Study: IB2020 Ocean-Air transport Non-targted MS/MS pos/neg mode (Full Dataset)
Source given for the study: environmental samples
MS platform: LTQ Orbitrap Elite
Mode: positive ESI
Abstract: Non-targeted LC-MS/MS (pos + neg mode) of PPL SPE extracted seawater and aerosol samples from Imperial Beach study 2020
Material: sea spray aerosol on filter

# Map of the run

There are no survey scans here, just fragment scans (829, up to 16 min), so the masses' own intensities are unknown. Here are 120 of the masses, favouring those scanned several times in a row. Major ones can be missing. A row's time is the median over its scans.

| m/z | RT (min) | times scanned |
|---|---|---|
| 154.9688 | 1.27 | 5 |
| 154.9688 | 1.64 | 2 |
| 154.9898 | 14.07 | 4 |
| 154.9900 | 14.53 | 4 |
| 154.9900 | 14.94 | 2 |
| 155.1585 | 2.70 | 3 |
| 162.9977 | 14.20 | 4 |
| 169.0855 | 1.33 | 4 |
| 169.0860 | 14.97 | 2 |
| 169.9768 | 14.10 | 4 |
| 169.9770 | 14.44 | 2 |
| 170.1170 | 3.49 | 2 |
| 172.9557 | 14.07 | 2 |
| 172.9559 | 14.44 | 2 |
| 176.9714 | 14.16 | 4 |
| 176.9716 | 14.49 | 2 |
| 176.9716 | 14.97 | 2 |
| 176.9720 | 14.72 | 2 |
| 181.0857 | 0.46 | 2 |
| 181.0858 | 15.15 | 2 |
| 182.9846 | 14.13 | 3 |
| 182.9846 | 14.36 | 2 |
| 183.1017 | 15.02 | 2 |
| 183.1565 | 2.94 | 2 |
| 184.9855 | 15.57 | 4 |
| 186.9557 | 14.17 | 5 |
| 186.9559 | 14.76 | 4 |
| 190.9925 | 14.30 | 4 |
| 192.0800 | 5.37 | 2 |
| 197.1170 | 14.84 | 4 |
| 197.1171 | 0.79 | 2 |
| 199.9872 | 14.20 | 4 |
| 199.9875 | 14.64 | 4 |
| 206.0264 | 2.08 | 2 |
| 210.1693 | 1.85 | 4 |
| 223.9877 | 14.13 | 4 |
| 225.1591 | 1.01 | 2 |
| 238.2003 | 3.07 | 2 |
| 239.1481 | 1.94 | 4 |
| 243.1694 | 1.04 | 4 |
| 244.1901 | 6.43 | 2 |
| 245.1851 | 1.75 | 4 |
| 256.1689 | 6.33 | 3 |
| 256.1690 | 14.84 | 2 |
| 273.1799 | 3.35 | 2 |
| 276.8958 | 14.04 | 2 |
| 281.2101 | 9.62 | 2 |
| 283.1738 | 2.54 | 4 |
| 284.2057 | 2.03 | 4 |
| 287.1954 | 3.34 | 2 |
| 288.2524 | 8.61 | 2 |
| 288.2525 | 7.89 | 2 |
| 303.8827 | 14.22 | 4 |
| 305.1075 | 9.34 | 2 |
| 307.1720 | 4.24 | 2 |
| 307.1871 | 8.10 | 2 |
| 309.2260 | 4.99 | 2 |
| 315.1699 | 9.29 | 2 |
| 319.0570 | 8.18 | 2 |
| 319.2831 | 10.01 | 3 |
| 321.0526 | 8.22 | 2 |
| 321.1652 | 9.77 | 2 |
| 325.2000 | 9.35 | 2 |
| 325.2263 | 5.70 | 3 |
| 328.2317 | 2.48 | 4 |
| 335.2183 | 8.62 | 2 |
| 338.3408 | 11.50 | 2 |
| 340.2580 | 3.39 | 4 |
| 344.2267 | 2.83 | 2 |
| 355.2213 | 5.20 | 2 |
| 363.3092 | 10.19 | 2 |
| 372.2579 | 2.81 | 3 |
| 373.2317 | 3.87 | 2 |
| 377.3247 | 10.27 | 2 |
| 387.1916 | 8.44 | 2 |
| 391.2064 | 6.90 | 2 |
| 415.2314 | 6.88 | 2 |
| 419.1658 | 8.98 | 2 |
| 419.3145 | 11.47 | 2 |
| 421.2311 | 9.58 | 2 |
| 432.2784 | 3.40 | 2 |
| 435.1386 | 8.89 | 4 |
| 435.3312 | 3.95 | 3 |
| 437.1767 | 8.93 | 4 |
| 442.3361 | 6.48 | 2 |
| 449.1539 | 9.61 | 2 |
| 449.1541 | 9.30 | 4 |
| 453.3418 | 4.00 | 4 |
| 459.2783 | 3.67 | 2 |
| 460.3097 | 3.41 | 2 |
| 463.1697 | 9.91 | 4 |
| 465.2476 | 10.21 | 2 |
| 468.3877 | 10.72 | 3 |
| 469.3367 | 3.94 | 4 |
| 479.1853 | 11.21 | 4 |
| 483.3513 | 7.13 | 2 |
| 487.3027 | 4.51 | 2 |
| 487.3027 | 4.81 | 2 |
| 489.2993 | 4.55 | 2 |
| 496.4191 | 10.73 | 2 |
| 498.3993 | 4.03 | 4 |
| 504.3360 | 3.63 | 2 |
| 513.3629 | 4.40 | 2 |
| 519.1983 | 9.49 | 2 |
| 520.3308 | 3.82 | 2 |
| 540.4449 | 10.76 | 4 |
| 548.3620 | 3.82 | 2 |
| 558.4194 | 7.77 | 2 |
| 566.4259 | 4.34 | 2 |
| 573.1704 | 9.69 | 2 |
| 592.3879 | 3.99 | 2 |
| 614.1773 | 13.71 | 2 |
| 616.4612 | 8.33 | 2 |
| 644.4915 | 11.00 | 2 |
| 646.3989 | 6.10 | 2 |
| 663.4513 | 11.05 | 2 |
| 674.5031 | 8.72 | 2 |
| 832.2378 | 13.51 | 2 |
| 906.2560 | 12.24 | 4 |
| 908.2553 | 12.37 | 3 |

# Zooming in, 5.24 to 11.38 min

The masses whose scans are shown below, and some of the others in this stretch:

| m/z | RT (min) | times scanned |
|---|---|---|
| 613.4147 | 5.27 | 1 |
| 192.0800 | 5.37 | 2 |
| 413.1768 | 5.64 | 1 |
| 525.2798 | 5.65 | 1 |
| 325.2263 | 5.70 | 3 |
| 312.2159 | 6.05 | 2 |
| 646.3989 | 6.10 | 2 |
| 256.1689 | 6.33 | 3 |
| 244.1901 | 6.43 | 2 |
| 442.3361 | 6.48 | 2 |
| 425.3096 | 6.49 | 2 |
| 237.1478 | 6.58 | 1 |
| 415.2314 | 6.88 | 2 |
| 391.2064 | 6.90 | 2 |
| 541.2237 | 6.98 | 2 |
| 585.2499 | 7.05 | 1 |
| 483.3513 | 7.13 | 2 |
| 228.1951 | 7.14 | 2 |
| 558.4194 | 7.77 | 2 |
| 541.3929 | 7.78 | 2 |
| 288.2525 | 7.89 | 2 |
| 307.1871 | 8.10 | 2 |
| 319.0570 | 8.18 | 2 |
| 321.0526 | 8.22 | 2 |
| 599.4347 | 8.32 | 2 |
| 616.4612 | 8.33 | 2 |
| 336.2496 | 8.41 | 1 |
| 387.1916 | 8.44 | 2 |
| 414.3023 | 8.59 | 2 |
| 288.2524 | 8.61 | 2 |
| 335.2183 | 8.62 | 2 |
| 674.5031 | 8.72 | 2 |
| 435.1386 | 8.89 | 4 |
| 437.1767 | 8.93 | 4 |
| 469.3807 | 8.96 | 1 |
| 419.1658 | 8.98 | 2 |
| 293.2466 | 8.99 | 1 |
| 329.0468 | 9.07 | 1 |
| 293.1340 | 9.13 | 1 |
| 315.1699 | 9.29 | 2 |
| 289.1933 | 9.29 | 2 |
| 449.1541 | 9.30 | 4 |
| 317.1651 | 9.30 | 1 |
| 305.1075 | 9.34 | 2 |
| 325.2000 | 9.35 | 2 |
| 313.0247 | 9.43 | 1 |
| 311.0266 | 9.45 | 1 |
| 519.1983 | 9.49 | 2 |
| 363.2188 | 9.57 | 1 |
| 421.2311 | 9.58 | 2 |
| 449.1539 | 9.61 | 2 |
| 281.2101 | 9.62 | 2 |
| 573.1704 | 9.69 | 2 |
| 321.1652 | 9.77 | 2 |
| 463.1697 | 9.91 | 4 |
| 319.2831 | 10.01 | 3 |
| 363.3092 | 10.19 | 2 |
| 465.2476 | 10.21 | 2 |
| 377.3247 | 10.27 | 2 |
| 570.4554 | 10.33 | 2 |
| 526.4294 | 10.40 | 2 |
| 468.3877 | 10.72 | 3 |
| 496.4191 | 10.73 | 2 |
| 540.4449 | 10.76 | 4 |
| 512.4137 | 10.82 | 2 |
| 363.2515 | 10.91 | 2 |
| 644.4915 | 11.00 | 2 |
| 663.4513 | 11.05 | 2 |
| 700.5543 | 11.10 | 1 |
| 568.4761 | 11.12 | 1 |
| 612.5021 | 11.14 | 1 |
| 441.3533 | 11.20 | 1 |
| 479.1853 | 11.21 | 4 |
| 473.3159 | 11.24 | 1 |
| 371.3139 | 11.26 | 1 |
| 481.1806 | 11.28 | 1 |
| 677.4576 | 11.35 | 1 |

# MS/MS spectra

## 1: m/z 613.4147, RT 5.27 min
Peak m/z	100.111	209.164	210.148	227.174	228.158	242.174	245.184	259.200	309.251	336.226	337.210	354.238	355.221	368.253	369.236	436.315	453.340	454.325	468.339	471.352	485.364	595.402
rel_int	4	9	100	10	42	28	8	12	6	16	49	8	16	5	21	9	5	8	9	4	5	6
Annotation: Likely formula C31H56N4O8 ([M+H]+, ion C31H57N4O8+). Class: Fatty Acyls.
Peak formulas, by exact mass: 100.111: C6H14N+; 209.164: C12H21N2O+; 210.148: C12H20NO2+; 227.174: C12H23N2O2+; 228.158: C12H22NO3+; 242.174: C13H24NO3+; 245.184: C12H25N2O3+; 259.200: C13H27N2O3+; 336.226: C18H30N3O3+; 337.210: C18H29N2O4+; 354.238: C18H32N3O4+; 355.221: C18H31N2O5+; 368.253: C19H34N3O4+; 369.236: C19H33N2O5+; 436.315: C24H42N3O4+; 453.340: C23H49O8+; 454.325: C24H44N3O5+; 595.402: C31H55N4O7+ loss of H2O

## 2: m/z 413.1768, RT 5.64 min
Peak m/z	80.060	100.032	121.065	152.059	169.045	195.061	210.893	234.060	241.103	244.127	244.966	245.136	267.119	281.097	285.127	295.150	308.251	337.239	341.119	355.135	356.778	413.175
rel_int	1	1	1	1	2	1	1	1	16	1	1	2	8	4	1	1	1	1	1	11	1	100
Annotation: Tentative composition C18H30NaO9+.
Peak formulas, by exact mass: 121.065: C8H9O+; 195.061: C8H12NaO4+; 241.103: C10H18NaO5+; 245.136: C10H22NaO5+; 267.119: C12H20NaO5+; 295.150: C14H24NaO5+; 341.119: C14H22NaO8+ loss of C4H8O; 355.135: C15H24NaO8+ loss of C3H6O; 413.175: C18H30NaO9+ (precursor)

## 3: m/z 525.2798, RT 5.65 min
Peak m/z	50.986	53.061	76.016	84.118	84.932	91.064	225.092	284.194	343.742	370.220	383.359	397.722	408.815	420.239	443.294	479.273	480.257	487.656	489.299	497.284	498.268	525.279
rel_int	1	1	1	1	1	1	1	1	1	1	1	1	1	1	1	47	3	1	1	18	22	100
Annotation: Losses from the precursor: HCN to 498.268, CO to 497.284, CH2O2 to 479.273. Formula candidates: C26H41N2O9+, score 0.51. If right, neutral C26H40N2O9, [M+H]+. Under C26H41N2O9+: assigned ions: 498.268 C25H40NO9+, 497.284 C25H41N2O8+, 480.257 C25H38NO8+, 479.273 C25H39N2O7+. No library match.

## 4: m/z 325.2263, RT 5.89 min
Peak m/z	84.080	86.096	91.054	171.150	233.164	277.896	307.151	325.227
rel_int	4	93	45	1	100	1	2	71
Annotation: The ion is C21H29N2O+. Class: Carboxylic acids and derivatives.
Peak formulas, by exact mass: 86.096: C5H12N+; 91.054: C7H7+; 233.164: C14H21N2O+ loss of C7H8; 325.227: C21H29N2O+ (precursor)

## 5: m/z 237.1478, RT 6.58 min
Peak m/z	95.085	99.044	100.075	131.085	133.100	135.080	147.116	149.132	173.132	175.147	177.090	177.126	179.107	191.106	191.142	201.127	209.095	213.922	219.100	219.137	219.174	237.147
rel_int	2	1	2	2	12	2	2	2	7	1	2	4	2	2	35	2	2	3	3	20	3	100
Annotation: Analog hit: Terrecyclic Acid | C=C1C(=O)CC2C3CCC(C(=O)O)C12CC3(C)C | [M+H]+ | delta -12.0000 | -C. Formula C14H20O3, [M+H]+. Treat the relationship as a lead only.
Peak formulas, by exact mass: 95.085: C7H11+; 131.085: C10H11+; 133.100: C10H13+; 135.080: C9H11O+; 147.116: C11H15+ loss of C3H6O3; 149.132: C11H17+ loss of C3H4O3; 173.132: C13H17+ loss of CH2O2 + H2O; 175.147: C13H19+ loss of CH2O3; 177.090: C11H13O2+ loss of C3H8O; 177.126: C12H17O+ loss of C2H4O2; 191.142: C13H19O+ loss of CH2O2; 201.127: C14H17O+ loss of 2 H2O; 219.137: C14H19O2+ loss of H2O; 237.147: C14H21O3+ (precursor)

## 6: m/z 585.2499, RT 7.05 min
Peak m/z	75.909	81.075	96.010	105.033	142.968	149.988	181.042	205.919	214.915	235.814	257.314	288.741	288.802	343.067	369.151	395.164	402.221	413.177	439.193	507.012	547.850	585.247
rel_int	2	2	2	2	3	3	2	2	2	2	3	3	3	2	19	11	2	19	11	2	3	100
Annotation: Likely formula C26H42O13 ([M+Na]+, ion C26H42NaO13+). A better scan would help confirm this.
Peak formulas, by exact mass: 105.033: C7H5O+; 369.151: C16H26NaO8+; 413.177: C18H30NaO9+; 439.193: C20H32NaO9+; 585.247: C26H42NaO13+ (precursor)

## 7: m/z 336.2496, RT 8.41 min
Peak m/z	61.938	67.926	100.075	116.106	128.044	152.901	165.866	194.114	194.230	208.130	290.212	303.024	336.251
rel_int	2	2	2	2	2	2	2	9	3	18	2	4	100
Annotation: Tentative composition C18H35NNaO3+. A better scan would help confirm this.
Peak formulas, by exact mass: 100.075: C5H10NO+; 116.106: C6H14NO+; 194.114: C9H17NNaO2+; 208.130: C10H19NNaO2+; 336.251: C18H35NNaO3+ (precursor)

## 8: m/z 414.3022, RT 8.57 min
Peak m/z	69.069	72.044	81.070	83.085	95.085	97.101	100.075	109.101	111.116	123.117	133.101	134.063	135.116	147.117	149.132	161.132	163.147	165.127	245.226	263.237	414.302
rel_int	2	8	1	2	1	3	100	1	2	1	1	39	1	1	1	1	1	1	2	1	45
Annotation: Formula C23H43NO3S ([M+H]+), rings plus double bonds: 3. No structure assigned.
Peak formulas, by exact mass: 72.044: C3H6NO+; 100.075: C5H10NO+; 134.063: C5H12NOS+; 414.302: C23H44NO3S+ (precursor)

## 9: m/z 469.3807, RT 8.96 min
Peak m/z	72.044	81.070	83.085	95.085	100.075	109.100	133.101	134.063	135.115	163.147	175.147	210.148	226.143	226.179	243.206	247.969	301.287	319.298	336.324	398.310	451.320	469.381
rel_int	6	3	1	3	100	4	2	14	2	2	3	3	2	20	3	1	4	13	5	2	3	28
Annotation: Fragments with one fitting formula: 100.075 C5H10NO+, 72.044 C3H6NO+. Formula candidates: C27H53N2O2S+, score 0.21. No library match.

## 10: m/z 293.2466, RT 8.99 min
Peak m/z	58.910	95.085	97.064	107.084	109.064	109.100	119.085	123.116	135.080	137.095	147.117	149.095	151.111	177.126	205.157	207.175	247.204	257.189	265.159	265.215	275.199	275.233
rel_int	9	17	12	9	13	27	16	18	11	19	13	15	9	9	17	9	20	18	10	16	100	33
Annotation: The ion is C19H33O2+.
Possible structures for C19H32O2 [M+H]+ (probability): 5alpha-Androstane-11beta,17beta-diol, CC12CC(O)C3C(CCC4CCCCC43C)C1CCC2O: 0.08; 1-(2-undecyl-2,3-dihydropyran-6-ylidene)propan-2-one, CCCCCCCCCCCC1CC=CC(=CC(C)=O)O1: 0.03; none of these: 0.89
Peak formulas, by exact mass: 95.085: C7H11+; 97.064: C6H9O+; 107.084: C8H11+; 109.064: C7H9O+; 109.100: C8H13+; 119.085: C9H11+; 123.116: C9H15+; 135.080: C9H11O+; 137.095: C9H13O+; 147.117: C11H15+; 149.095: C10H13O+; 151.111: C10H15O+; 177.126: C12H17O+; 205.157: C14H21O+ loss of C5H12O; 247.204: C17H27O+ loss of C2H6O; 265.215: C17H29O2+ loss of C2H4

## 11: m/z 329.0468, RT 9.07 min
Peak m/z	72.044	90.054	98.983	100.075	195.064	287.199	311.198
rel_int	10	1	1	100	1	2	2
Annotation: Fragments with one fitting formula: 100.075 C5H10NO+, 72.044 C3H6NO+. Formula: undetermined. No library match.

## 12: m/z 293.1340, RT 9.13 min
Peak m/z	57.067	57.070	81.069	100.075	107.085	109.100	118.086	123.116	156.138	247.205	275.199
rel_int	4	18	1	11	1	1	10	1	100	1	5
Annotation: Fragments with one fitting formula: 118.086 C5H12NO2+, 100.075 C5H10NO+. Formula candidates: C11H21N2O7+, score 0.22; C12H25N2O2S2+, score 0.18. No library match.

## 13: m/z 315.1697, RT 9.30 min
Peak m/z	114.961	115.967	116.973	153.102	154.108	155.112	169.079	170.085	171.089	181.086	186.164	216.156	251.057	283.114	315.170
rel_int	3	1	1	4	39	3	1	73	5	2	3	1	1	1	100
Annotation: Fragments with one fitting formula: 154.108 C6H12N5+, 153.102 C8H13N2O+. Formula: undetermined. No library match.

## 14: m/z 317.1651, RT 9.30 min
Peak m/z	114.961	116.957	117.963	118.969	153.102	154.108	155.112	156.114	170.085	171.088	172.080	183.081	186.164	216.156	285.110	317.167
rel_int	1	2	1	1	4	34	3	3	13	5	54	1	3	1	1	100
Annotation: Fragments with one fitting formula: 154.108 C6H12N5+, 153.102 C8H13N2O+. Formula: undetermined. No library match.

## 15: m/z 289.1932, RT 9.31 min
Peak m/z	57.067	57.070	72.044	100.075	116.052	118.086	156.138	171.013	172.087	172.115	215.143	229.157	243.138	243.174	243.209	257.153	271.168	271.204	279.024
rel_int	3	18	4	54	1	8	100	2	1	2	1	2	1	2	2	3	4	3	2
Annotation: Formula candidates: C14H29N2O2S+, score 0.59. If right, neutral C14H28N2O2S, [M+H]+. Under C14H29N2O2S+: peaks explained: 156.138 C9H18NO+, 118.086 C5H12NO2+, 100.075 C5H10NO+, 57.070 C4H9+. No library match.

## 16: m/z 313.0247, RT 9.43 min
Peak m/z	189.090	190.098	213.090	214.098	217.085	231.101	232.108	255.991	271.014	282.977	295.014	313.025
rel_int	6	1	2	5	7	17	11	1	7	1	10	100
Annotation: Losses from the precursor: H2O to 295.014, C2H2O to 271.014. Formula: undetermined. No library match.

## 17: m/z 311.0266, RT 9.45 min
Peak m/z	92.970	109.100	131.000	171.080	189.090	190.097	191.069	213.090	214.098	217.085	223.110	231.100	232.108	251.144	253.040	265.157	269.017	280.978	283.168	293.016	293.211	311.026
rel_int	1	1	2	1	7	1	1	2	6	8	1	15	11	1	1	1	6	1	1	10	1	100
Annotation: Likely formula C14H15BrO3 ([M+H]+, ion C14H16BrO3+).
Possible structures for C14H15BrO3 [M+H]+ (probability): CC(=O)c1c2c(c(Br)c3c1OC(C)C3)OC(C)C2: 0.37; CC(=O)c1c2c(c(Br)c3c1OCCC3)OCCC2: 0.06; none of these: 0.57
Peak formulas, by exact mass: 171.080: C12H11O+; 189.090: C12H13O2+; 191.069: C11H11O3+; 213.090: C14H13O2+; 214.098: C14H14O2+•; 217.085: C13H13O3+ loss of CH3Br; 231.100: C14H15O3+ loss of HBr; 232.108: C14H16O3+•; 269.017: C12H14BrO2+ loss of C2H2O; 293.016: C14H14BrO2+ loss of H2O; 311.026: C14H16BrO3+ (precursor)

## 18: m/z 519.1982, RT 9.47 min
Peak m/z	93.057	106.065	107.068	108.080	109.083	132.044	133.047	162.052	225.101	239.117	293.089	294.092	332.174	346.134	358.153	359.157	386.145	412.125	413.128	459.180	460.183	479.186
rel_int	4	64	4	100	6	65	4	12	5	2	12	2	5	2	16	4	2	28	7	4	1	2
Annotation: Likely formula C29H25F3N4O2 ([M+H]+, ion C29H26F3N4O2+). Class: Benzene and substituted derivatives.
Peak formulas, by exact mass: 106.065: C7H8N+; 108.080: C7H10N+; 132.044: C8H6NO+; 162.052: C7H7F3N+; 293.089: C15H12F3N2O+; 358.153: C22H20N3O2+; 412.125: C22H17F3N3O2+

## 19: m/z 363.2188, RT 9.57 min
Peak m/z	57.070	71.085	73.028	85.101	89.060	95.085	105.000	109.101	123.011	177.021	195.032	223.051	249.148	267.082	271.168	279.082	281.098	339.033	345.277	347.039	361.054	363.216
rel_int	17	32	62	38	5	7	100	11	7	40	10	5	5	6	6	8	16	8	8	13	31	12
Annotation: Tentative composition C18H35O5S+. A better scan would help confirm this.
Possible structures for C18H34O5S [M+H]+ (probability): CCCCCCCCCCCCOC(=O)CCS(=O)CCC(=O)O (in silico): 0.12; none of these: 0.88
Peak formulas, by exact mass: 57.070: C4H9+; 71.085: C5H11+; 73.028: C3H5O2+; 85.101: C6H13+; 95.085: C7H11+; 105.000: C3H5O2S+; 109.101: C8H13+; 123.011: C3H7O3S+; 177.021: C6H9O4S+; 195.032: C6H11O5S+; 249.148: C15H21O3+; 363.216: C18H35O5S+ (precursor)

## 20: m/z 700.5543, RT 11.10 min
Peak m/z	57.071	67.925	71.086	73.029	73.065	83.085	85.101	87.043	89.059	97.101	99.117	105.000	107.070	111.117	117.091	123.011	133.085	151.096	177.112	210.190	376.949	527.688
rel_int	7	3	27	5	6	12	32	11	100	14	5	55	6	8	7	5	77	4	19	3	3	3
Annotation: [M+NH4]+ of C36H74O11; a weak lead is CCCCCCCCCCCCCCCCOCCOCCOCCOCCOCCOCCOCCOCCOCCOCCO or something close to it. Class: Organooxygen compounds.
Possible structures for C36H74O11 [M+NH4]+ (probability): CCCCCCCCCCCCCCCCOCCOCCOCCOCCOCCOCCOCCOCCOCCOCCO: 0.40; none of these: 0.60
Peak formulas, by exact mass: 57.071: C4H9+; 71.086: C5H11+; 73.029: C3H5O2+; 73.065: C4H9O+; 83.085: C6H11+; 85.101: C6H13+; 87.043: C4H7O2+; 89.059: C4H9O2+; 97.101: C7H13+; 99.117: C7H15+; 107.070: C4H11O3+; 111.117: C8H15+; 117.091: C6H13O2+; 133.085: C6H13O3+; 151.096: C6H15O4+; 177.112: C8H17O4+

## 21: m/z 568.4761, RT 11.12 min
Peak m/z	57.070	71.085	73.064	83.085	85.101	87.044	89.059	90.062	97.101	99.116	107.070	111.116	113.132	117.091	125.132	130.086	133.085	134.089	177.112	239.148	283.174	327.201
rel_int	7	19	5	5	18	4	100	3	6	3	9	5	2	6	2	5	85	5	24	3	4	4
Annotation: [M+NH4]+ of C30H62O8; a weak lead is CCCCCCCCCCCCCCCCOCCOCCOCCOCCOCCOCCOCCO or something close to it. Class: Organooxygen compounds.
Peak formulas, by exact mass: 57.070: C4H9+; 71.085: C5H11+; 73.064: C4H9O+; 83.085: C6H11+; 85.101: C6H13+; 97.101: C7H13+; 107.070: C4H11O3+; 111.116: C8H15+; 117.091: C6H13O2+

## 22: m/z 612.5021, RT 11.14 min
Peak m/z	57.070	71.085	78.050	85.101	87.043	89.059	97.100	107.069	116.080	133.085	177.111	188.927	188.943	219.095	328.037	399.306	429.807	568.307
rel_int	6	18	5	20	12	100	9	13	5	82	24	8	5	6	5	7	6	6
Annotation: [M+NH4]+ of C32H66O9; a weak lead is CCCCCCCCCCCCCCCCOCCOCCOCCOCCOCCOCCOCCOCCO or something close to it. Class: Organooxygen compounds.
Peak formulas, by exact mass: 57.070: C4H9+; 71.085: C5H11+; 85.101: C6H13+; 87.043: C4H7O2+; 97.100: C7H13+; 107.069: C4H11O3+

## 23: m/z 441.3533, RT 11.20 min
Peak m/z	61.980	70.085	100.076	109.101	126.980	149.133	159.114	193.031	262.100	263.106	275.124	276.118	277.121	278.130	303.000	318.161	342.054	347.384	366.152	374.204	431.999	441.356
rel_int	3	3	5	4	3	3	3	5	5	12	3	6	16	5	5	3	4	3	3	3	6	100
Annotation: Fragments with one fitting formula: 109.101 C8H13+, 100.076 C5H10NO+. Formula: undetermined. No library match.

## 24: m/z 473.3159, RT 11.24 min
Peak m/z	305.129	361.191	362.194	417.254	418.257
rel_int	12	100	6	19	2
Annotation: Tentative composition C29H46O3P+. Class: Benzene and substituted derivatives.
Peak formulas, by exact mass: 305.129: C17H22O3P+; 361.191: C21H30O3P+; 417.254: C25H38O3P+ loss of C4H8

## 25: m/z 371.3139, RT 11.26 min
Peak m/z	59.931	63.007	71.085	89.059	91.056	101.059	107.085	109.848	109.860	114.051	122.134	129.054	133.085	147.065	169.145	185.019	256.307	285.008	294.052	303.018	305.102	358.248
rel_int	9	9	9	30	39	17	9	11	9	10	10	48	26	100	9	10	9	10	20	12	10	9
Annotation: The ion is C22H43O4+.
Peak formulas, by exact mass: 63.007: CH3O3+; 71.085: C5H11+; 101.059: C5H9O2+; 107.085: C8H11+; 129.054: C6H9O3+; 147.065: C6H11O4+

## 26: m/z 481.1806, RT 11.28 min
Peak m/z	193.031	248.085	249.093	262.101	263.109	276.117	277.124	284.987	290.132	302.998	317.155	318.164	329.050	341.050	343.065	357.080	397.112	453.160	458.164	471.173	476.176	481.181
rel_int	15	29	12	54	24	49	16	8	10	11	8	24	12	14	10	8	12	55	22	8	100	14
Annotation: Reads as metal adduct ion.

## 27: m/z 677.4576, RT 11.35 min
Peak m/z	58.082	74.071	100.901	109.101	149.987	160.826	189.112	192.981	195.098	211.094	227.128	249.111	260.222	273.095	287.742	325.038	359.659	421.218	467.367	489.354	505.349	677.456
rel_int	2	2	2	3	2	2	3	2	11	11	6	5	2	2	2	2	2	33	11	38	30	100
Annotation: Tentative composition C37H66NaO9+.
Peak formulas, by exact mass: 109.101: C8H13+; 189.112: C9H17O4+; 195.098: C9H16NaO3+; 249.111: C14H17O4+; 273.095: C12H17O7+; 421.218: C21H34NaO7+; 467.367: C26H52NaO5+; 677.456: C37H66NaO9+ (precursor)

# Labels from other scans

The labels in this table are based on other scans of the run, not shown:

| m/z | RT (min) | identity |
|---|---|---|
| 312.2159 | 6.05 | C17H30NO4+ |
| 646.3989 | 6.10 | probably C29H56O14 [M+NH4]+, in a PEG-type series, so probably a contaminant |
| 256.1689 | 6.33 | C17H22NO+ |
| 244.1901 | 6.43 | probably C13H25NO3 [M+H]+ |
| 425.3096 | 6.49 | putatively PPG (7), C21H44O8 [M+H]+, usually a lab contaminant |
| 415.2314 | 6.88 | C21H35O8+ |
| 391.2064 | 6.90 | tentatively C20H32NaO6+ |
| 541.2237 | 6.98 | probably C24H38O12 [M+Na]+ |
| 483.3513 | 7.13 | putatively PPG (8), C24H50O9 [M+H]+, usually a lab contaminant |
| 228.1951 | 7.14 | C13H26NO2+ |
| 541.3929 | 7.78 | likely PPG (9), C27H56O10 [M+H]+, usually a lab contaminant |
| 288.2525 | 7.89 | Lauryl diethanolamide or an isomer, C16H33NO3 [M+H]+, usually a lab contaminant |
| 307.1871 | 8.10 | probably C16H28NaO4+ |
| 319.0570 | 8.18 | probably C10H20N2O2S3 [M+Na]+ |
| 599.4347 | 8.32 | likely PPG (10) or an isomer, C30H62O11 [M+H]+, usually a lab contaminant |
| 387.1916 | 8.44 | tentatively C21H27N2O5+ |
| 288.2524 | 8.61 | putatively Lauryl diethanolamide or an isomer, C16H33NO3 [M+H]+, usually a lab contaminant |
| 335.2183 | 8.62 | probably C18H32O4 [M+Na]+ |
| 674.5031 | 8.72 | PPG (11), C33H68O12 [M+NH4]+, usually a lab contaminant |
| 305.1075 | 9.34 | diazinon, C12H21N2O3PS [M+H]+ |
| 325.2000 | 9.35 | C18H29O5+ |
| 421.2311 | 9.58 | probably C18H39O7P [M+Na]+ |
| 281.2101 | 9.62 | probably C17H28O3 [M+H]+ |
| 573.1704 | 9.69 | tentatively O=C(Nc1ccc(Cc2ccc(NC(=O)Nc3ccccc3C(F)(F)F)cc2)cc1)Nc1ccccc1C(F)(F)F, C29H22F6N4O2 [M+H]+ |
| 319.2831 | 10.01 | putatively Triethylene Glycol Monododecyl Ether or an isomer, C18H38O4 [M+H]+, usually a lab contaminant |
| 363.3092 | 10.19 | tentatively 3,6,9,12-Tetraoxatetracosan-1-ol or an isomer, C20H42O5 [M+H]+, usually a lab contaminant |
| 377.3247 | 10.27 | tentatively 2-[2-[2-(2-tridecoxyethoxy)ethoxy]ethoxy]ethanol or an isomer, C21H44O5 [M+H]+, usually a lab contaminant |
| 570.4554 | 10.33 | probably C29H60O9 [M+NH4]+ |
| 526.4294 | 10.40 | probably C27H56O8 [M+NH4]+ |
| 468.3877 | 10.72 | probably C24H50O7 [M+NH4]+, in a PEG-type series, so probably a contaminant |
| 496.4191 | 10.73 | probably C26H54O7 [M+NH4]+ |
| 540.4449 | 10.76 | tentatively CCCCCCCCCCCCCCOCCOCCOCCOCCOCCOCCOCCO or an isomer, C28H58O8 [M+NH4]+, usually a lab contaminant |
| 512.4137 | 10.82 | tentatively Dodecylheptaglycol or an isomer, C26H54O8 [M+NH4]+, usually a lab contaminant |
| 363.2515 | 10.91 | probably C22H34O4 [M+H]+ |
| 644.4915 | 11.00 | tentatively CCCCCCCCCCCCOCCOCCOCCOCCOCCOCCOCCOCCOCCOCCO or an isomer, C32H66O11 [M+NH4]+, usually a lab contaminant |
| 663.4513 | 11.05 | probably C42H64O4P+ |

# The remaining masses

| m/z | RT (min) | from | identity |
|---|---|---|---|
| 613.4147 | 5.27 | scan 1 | probably C31H56N4O8 [M+H]+ |
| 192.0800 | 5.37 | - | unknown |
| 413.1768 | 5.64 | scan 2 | tentatively C18H30NaO9+ |
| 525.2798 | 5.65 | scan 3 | unknown |
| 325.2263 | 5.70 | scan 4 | C21H29N2O+ |
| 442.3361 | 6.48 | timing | probably [M+NH4]+ of the molecule that gives 425.3096 (putatively PPG (7)), usually a lab contaminant |
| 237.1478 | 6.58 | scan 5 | probably C14H20O3 [M+H]+ |
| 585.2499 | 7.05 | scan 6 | probably C26H42O13 [M+Na]+ |
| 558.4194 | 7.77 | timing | probably [M+NH4]+ of the molecule that gives 541.3929 (likely PPG (9)), usually a lab contaminant |
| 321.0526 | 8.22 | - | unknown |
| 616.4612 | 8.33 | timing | probably [M+NH4]+ of the molecule that gives 599.4347 (likely PPG (10) or an isomer), usually a lab contaminant |
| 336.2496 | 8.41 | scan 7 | tentatively C18H35NNaO3+ |
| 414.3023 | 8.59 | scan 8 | probably C23H43NO3S [M+H]+ |
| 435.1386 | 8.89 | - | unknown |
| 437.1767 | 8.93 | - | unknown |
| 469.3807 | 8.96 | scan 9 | unknown |
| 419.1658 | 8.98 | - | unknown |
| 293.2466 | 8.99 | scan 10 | C19H33O2+ |
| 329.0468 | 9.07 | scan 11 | unknown |
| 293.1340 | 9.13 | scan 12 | unknown |
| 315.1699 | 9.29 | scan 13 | unknown |
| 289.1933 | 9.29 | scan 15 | unknown |
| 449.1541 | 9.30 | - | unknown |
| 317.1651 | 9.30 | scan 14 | unknown |
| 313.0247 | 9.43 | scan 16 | unknown |
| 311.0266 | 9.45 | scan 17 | probably C14H15BrO3 [M+H]+ |
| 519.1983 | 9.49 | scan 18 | probably C29H25F3N4O2 [M+H]+ |
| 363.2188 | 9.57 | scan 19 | tentatively C18H35O5S+ |
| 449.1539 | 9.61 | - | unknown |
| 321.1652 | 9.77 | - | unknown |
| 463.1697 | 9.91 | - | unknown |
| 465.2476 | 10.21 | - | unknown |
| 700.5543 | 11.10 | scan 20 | tentatively CCCCCCCCCCCCCCCCOCCOCCOCCOCCOCCOCCOCCOCCOCCOCCO or an isomer, C36H74O11 [M+NH4]+, usually a lab contaminant |
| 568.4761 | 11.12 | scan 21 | tentatively CCCCCCCCCCCCCCCCOCCOCCOCCOCCOCCOCCOCCO or an isomer, C30H62O8 [M+NH4]+, usually a lab contaminant |
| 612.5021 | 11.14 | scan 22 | tentatively CCCCCCCCCCCCCCCCOCCOCCOCCOCCOCCOCCOCCOCCO or an isomer, C32H66O9 [M+NH4]+, usually a lab contaminant |
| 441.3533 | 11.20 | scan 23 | unknown |
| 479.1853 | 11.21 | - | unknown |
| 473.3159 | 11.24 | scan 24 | tentatively C29H46O3P+ |
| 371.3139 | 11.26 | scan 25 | C22H43O4+ |
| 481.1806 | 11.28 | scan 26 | probably a metal adduct ion |
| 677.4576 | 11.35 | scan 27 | tentatively C37H66NaO9+ |

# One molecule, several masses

- At 6.49 min, 2 masses probably come from one molecule, putatively PPG (7) (C21H44O8), usually a lab contaminant: 425.3096 [M+H]+ and 442.3361 [M+NH4]+.
- At 7.78 min, 2 masses probably come from one molecule, likely PPG (9) (C27H56O10), usually a lab contaminant: 541.3929 [M+H]+ and 558.4194 [M+NH4]+.
- At 8.32 min, 2 masses probably come from one molecule, likely PPG (10) or an isomer (C30H62O11), usually a lab contaminant: 599.4347 [M+H]+ and 616.4612 [M+NH4]+.